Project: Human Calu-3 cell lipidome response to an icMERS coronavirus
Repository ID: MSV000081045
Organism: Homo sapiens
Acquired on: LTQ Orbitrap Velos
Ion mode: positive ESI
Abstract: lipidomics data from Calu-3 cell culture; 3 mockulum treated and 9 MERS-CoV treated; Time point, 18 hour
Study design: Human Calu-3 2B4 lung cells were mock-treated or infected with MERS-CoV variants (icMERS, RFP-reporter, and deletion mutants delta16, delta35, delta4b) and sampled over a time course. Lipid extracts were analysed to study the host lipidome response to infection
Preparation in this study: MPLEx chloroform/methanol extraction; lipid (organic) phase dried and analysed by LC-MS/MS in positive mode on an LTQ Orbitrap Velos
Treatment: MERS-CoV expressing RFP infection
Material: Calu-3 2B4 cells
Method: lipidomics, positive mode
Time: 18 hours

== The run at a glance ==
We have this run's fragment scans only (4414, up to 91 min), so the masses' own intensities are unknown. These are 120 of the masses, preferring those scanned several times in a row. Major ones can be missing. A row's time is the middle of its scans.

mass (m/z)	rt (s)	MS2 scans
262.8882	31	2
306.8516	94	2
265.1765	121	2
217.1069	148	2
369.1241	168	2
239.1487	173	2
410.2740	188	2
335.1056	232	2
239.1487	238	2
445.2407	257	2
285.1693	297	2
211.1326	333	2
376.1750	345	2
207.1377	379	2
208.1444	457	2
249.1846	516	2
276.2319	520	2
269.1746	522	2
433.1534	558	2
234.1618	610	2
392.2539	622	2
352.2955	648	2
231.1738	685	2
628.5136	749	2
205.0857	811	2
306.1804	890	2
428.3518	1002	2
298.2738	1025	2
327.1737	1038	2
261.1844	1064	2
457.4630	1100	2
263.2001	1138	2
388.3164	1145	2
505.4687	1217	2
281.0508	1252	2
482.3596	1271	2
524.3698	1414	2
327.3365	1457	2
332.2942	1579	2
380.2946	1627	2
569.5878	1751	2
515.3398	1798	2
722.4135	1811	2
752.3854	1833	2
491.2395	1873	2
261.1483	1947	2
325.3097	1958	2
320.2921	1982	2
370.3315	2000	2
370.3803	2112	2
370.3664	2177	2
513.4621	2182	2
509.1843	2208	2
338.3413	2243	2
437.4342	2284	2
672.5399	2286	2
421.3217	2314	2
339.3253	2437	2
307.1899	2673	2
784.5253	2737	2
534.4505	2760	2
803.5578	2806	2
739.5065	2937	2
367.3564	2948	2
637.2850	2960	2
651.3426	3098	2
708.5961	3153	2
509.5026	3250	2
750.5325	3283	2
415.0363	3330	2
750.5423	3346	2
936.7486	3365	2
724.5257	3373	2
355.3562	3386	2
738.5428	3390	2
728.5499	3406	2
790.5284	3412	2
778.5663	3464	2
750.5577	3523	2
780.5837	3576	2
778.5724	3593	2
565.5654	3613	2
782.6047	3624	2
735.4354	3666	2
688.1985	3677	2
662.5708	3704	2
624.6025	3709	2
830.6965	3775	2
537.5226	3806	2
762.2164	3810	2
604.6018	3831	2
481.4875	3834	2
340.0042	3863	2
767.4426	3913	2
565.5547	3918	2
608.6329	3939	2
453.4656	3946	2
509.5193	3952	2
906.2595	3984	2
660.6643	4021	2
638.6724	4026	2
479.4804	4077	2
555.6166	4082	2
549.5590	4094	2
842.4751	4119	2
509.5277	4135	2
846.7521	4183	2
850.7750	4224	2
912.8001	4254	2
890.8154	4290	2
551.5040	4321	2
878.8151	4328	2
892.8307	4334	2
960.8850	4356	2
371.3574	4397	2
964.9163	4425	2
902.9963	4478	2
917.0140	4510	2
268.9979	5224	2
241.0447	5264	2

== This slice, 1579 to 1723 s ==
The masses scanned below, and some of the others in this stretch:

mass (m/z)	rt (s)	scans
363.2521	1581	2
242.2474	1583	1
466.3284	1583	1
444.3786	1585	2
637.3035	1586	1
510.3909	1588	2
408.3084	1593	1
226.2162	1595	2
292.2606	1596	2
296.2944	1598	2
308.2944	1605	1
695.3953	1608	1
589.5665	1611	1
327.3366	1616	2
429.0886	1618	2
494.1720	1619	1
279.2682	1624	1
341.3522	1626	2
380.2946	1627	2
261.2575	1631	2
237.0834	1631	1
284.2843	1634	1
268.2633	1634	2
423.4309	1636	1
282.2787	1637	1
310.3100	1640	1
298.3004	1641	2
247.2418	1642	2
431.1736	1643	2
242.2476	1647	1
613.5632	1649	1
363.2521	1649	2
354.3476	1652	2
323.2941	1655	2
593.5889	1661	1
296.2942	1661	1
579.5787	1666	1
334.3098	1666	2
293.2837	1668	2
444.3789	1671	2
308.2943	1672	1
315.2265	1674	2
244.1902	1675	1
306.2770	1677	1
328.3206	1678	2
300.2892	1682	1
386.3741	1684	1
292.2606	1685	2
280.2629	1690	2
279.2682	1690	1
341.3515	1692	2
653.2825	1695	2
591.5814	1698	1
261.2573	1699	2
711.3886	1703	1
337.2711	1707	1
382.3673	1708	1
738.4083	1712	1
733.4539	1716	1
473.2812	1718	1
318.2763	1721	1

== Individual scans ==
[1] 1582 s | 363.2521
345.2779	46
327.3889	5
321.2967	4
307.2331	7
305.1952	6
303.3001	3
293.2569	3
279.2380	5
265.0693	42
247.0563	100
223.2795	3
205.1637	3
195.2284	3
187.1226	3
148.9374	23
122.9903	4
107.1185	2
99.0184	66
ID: Ion formula C22H35O4+; adduct and structure open. This scan alone may not settle the call. Much of the strong signal is not assigned to this ion.

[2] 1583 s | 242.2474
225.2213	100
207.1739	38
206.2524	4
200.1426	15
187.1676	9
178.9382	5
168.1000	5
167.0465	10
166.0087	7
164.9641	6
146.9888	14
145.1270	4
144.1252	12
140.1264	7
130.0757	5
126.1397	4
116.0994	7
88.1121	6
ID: Ion formula probably C15H32NO+. Estimated probability 0.80.
Fragment ions:
  225.2213 = C15H29O+ (loss of NH3)
  88.1121 = C5H14N+ (loss of C10H18O)

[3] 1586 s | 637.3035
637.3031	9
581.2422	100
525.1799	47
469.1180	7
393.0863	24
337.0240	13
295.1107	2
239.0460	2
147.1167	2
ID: Losses from the precursor: C4H8 to 581.2422. Ranked ion formulas (unconfirmed): C27H50NaO15+ 0.73; C29H49O15+ 0.17. The first would be C27H50O15 as [M+Na]+. Under C27H50NaO15+: fragments: 581.2422 C23H42NaO15+, 525.1799 C19H34NaO15+, 469.1180 C15H26NaO15+, 393.0863 C11H21O15+. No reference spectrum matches.

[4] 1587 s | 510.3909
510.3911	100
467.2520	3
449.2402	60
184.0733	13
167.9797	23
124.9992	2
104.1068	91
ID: A weak lead: LPC O-18:0, C26H56NO6P, [M+H]+. Estimated probability 0.68.
Fragment ions:
  510.3911 = precursor
  184.0733 = C5H15NO4P+
  104.1068 = C5H14NO+

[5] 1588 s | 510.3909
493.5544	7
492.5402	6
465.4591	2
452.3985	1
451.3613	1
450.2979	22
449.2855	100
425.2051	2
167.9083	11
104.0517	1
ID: Ion formula probably C26H57NO6P+. Much of the strong signal is not assigned to this ion.

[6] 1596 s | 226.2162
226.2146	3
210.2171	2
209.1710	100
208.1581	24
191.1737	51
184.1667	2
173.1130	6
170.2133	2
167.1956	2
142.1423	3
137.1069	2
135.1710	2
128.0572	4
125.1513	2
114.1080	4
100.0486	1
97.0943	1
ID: Ion formula C14H28NO+; adduct and structure open. This scan alone may not settle the call. Much of the strong signal is not assigned to this ion.

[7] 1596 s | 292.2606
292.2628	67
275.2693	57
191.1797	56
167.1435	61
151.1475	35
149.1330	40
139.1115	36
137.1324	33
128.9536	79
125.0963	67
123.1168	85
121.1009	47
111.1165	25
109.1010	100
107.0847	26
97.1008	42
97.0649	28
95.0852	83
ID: Low-mass fragments fit 111.1165 C8H15+, 97.1008 C7H13+. No formula scored well. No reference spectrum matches.

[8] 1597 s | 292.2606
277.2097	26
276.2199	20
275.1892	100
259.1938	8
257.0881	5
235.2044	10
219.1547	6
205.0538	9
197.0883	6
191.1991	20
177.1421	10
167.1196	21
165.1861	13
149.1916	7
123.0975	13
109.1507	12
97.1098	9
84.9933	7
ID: Ion formula probably C17H35NNaO+. This ion alone may not settle the call. Much of the strong signal is not assigned to this ion.

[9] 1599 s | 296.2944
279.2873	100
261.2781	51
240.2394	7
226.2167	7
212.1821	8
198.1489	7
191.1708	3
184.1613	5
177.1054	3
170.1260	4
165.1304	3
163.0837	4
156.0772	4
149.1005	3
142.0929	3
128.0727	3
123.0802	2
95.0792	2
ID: Ion formula C19H38NO+; adduct and structure open. This scan alone may not settle the call. Much of the strong signal is not assigned to this ion.

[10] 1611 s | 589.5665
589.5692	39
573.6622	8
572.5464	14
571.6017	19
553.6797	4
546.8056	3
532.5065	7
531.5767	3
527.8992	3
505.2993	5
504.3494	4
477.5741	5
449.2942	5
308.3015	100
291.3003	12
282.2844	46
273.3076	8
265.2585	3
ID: Ion formula probably C38H73N2O2+. Much of the strong signal is not assigned to this ion.

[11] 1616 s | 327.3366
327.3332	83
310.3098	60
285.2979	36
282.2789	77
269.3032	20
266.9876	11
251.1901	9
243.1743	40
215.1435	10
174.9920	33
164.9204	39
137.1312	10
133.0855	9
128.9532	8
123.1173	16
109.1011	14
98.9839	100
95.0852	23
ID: Losses from the precursor: NH3 to 310.3098, C2H7N to 282.2789. Low-mass fragments fit 123.1173 C9H15+, 109.1011 C8H13+, 95.0852 C7H11+. No formula scored well. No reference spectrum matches.

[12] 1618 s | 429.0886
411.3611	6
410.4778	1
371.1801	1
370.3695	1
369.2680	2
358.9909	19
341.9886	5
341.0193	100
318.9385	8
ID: Reads as siloxane background ion. This scan alone may not settle the call. Estimated probability 0.93.

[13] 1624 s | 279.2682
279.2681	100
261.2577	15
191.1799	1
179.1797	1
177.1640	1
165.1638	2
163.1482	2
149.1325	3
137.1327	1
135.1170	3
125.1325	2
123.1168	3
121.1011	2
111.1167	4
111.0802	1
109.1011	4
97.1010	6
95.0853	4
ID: A weak lead: FA 19:1, C19H36O2, [M+H-H2O]+. Estimated probability 0.52.
Fragment ions:
  279.2681 = precursor
  261.2577 = C19H33+ (loss of H2O)
  191.1799 = C14H23+ (loss of C5H12O)
  179.1797 = C13H23+ (loss of C6H12O)
  177.1640 = C13H21+ (loss of C6H14O)
  165.1638 = C12H21+ (loss of C7H14O)
  163.1482 = C12H19+ (loss of C7H16O)
  149.1325 = C11H17+ (loss of C8H18O)
  137.1327 = C10H17+ (loss of C9H18O)
  135.1170 = C10H15+ (loss of C9H20O)
  125.1325 = C9H17+ (loss of C10H18O)
  123.1168 = C9H15+ (loss of C10H20O)
  121.1011 = C9H13+ (loss of C10H22O)
  111.1167 = C8H15+ (loss of C11H20O)
  111.0802 = C7H11O+ (loss of C12H24)
  109.1011 = C8H13+ (loss of C11H22O)
  97.1010 = C7H13+ (loss of C12H22O)
  95.0853 = C7H11+ (loss of C12H24O)

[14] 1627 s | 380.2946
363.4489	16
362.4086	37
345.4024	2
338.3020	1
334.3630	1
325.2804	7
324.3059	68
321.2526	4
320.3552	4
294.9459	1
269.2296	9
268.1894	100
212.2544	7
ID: Ion formula C26H38NO+; adduct and structure open. This scan alone may not settle the call. Much of the strong signal is not assigned to this ion.

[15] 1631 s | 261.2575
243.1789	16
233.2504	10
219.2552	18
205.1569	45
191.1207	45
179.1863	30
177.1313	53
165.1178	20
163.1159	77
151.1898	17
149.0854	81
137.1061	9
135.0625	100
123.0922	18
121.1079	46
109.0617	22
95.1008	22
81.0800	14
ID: Ion formula probably C19H33+. This scan alone may not settle the call. Much of the strong signal is not assigned to this ion.

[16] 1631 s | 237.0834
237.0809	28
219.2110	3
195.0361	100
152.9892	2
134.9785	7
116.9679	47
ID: Reads as inorganic or metal-containing ion. Estimated probability 0.93.

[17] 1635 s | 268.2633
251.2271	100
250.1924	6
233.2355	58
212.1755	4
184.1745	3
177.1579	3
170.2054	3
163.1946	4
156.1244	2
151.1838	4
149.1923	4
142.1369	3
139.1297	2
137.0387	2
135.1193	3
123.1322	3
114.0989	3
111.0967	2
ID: Ion formula C17H34NO+; adduct and structure open. This scan alone may not settle the call. Much of the strong signal is not assigned to this ion.

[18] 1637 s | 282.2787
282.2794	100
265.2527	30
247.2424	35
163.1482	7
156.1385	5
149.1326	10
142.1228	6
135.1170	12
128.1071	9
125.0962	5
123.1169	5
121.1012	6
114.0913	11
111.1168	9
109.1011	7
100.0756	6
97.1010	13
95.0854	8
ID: A weak lead: FA 18:1 amide, C18H35NO, [M+H]+. Estimated probability 0.61.
Fragment ions:
  282.2794 = precursor
  265.2527 = C18H33O+ (loss of NH3)
  247.2424 = C18H31+ (loss of H2O + NH3)
  156.1385 = C9H18NO+ (loss of C9H18)
  149.1326 = C11H17+
  142.1228 = C8H16NO+ (loss of C10H20)
  135.1170 = C10H15+
  128.1071 = C7H14NO+ (loss of C11H22)
  125.0962 = C8H13O+ (loss of C10H23N)
  123.1169 = C9H15+ (loss of C9H21NO)
  121.1012 = C9H13+
  114.0913 = C6H12NO+ (loss of C12H24)
  111.1168 = C8H15+ (loss of C10H21NO)
  109.1011 = C8H13+ (loss of C10H23NO)
  100.0756 = C5H10NO+ (loss of C13H26)
  97.1010 = C7H13+ (loss of C11H23NO)
  95.0854 = C7H11+ (loss of C11H25NO)

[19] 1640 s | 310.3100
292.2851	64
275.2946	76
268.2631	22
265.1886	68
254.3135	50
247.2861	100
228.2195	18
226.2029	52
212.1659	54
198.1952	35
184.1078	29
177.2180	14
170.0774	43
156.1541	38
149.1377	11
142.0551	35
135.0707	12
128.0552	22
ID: Ion formula probably C20H40NO+. This scan alone may not settle the call.

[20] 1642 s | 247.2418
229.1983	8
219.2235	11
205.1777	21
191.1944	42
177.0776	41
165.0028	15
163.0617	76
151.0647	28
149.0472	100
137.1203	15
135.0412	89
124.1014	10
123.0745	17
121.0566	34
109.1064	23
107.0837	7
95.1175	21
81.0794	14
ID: Ion formula C18H31+; adduct and structure open. This scan alone may not settle the call. Much of the strong signal is not assigned to this ion.

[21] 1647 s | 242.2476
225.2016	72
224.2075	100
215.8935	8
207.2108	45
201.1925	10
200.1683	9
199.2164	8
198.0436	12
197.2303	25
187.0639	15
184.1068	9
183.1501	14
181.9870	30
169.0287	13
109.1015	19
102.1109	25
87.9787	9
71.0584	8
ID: Ion formula probably C15H32NO+.

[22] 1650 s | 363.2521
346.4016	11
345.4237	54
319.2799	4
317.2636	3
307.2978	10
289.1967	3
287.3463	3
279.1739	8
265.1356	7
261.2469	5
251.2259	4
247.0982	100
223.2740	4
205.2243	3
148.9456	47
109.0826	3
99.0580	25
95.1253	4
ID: Ion formula probably C22H35O4+. Much of the strong signal is not assigned to this ion.

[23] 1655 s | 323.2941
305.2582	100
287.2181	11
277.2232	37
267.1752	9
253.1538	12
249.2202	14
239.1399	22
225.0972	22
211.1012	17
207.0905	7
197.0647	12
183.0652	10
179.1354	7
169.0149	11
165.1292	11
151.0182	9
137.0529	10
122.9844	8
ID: Ion formula C21H39O2+; adduct and structure open. This scan alone may not settle the call. Much of the strong signal is not assigned to this ion.

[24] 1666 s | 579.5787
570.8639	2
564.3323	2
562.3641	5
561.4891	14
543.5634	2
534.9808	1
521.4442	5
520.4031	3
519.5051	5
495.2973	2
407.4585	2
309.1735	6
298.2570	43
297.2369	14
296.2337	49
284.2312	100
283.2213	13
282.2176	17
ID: Ion formula probably C37H75N2O2+. This scan alone may not settle the call. Much of the strong signal is not assigned to this ion.

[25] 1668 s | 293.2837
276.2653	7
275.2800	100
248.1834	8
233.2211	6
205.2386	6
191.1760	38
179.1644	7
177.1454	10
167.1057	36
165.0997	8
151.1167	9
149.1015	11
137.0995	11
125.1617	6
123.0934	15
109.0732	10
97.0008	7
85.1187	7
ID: Ion formula C20H37O+; adduct and structure open. This scan alone may not settle the call. Much of the strong signal is not assigned to this ion.

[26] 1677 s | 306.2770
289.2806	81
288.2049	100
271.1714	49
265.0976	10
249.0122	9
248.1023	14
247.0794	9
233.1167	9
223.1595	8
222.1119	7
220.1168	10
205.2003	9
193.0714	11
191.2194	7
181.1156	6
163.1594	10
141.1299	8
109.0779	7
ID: No formula scored well. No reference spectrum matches.

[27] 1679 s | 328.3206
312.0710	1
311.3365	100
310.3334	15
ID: Ion formula C20H42NO2+; adduct and structure open. Much of the strong signal is not assigned to this ion.

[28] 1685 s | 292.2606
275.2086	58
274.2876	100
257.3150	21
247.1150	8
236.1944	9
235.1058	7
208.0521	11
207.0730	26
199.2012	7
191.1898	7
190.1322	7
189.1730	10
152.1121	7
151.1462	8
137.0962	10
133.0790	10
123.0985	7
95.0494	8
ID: No formula scored well. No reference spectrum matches.

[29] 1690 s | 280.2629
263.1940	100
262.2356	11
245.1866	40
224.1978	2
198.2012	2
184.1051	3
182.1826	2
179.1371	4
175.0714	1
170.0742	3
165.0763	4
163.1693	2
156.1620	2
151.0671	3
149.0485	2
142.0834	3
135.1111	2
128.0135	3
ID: Ion formula C18H34NO+; adduct and structure open. This scan alone may not settle the call. Much of the strong signal is not assigned to this ion.

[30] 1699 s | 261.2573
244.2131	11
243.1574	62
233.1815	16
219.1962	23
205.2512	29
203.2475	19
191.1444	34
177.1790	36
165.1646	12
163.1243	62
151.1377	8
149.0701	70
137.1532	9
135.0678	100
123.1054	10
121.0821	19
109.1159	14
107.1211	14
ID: Ion formula C19H33+; adduct and structure open. This scan alone may not settle the call. Much of the strong signal is not assigned to this ion.

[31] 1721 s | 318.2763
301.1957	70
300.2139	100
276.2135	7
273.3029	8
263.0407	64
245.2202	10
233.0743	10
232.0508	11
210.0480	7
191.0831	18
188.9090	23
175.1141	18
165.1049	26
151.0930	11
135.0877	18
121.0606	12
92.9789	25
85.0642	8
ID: Ion formula C19H37NNaO+; adduct and structure open. This ion alone may not settle the call.

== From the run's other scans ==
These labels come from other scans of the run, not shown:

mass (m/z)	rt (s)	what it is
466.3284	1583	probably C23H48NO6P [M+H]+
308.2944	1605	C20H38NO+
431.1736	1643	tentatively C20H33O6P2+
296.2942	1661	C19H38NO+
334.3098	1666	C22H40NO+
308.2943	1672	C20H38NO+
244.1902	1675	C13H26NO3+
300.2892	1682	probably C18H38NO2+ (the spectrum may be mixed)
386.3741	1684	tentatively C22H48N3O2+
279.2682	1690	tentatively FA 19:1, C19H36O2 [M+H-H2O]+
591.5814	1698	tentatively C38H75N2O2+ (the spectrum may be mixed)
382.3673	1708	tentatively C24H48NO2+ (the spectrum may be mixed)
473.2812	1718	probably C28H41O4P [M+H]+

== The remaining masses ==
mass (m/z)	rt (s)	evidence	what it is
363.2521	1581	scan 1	probably C22H35O4+ (the spectrum may be mixed)
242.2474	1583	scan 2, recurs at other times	tentatively C15H32NO+ (perhaps background, or a peak's tail)
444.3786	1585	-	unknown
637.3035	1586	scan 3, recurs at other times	unknown (perhaps background, or a peak's tail)
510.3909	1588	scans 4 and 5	tentatively LPC O-18:0, C26H56NO6P [M+H]+
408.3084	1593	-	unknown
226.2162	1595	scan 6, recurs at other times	probably C14H28NO+ (the spectrum may be mixed) (perhaps background, or a peak's tail)
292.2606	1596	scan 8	tentatively C17H35NNaO+ (the spectrum may be mixed)
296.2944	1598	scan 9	probably C19H38NO+ (the spectrum may be mixed)
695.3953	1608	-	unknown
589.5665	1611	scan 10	tentatively C38H73N2O2+ (the spectrum may be mixed)
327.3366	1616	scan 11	unknown
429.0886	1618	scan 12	probably a siloxane background ion
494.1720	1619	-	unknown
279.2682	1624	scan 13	tentatively FA 19:1, C19H36O2 [M+H-H2O]+
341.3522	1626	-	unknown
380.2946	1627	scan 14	probably C26H38NO+ (the spectrum may be mixed)
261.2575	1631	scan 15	tentatively C19H33+ (the spectrum may be mixed)
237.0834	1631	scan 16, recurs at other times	probably an inorganic or metal-containing ion (perhaps background, or a peak's tail)
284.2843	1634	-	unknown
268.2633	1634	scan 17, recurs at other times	probably C17H34NO+ (the spectrum may be mixed) (perhaps background, or a peak's tail)
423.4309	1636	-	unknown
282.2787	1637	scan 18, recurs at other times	tentatively FA 18:1 amide, C18H35NO [M+H]+, usually a lab contaminant (perhaps background, or a peak's tail)
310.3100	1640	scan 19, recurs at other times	tentatively C20H40NO+ (perhaps background, or a peak's tail)
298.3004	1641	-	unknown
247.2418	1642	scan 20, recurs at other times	probably C18H31+ (the spectrum may be mixed) (perhaps background, or a peak's tail)
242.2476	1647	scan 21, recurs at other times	tentatively C15H32NO+ (perhaps background, or a peak's tail)
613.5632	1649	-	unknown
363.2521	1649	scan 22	tentatively C22H35O4+ (the spectrum may be mixed)
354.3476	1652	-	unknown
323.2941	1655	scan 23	probably C21H39O2+ (the spectrum may be mixed)
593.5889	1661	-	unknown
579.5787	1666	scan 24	tentatively C37H75N2O2+ (the spectrum may be mixed)
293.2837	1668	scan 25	probably C20H37O+ (the spectrum may be mixed)
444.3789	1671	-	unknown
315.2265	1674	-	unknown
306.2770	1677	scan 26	unknown
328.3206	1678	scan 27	probably C20H42NO2+ (the spectrum may be mixed)
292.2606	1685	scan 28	unknown
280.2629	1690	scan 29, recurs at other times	probably C18H34NO+ (the spectrum may be mixed) (perhaps background, or a peak's tail)
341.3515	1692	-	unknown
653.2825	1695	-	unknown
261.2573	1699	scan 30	probably C19H33+ (the spectrum may be mixed)
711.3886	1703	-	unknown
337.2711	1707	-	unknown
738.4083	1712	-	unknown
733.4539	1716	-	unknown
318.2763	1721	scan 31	probably C19H37NNaO+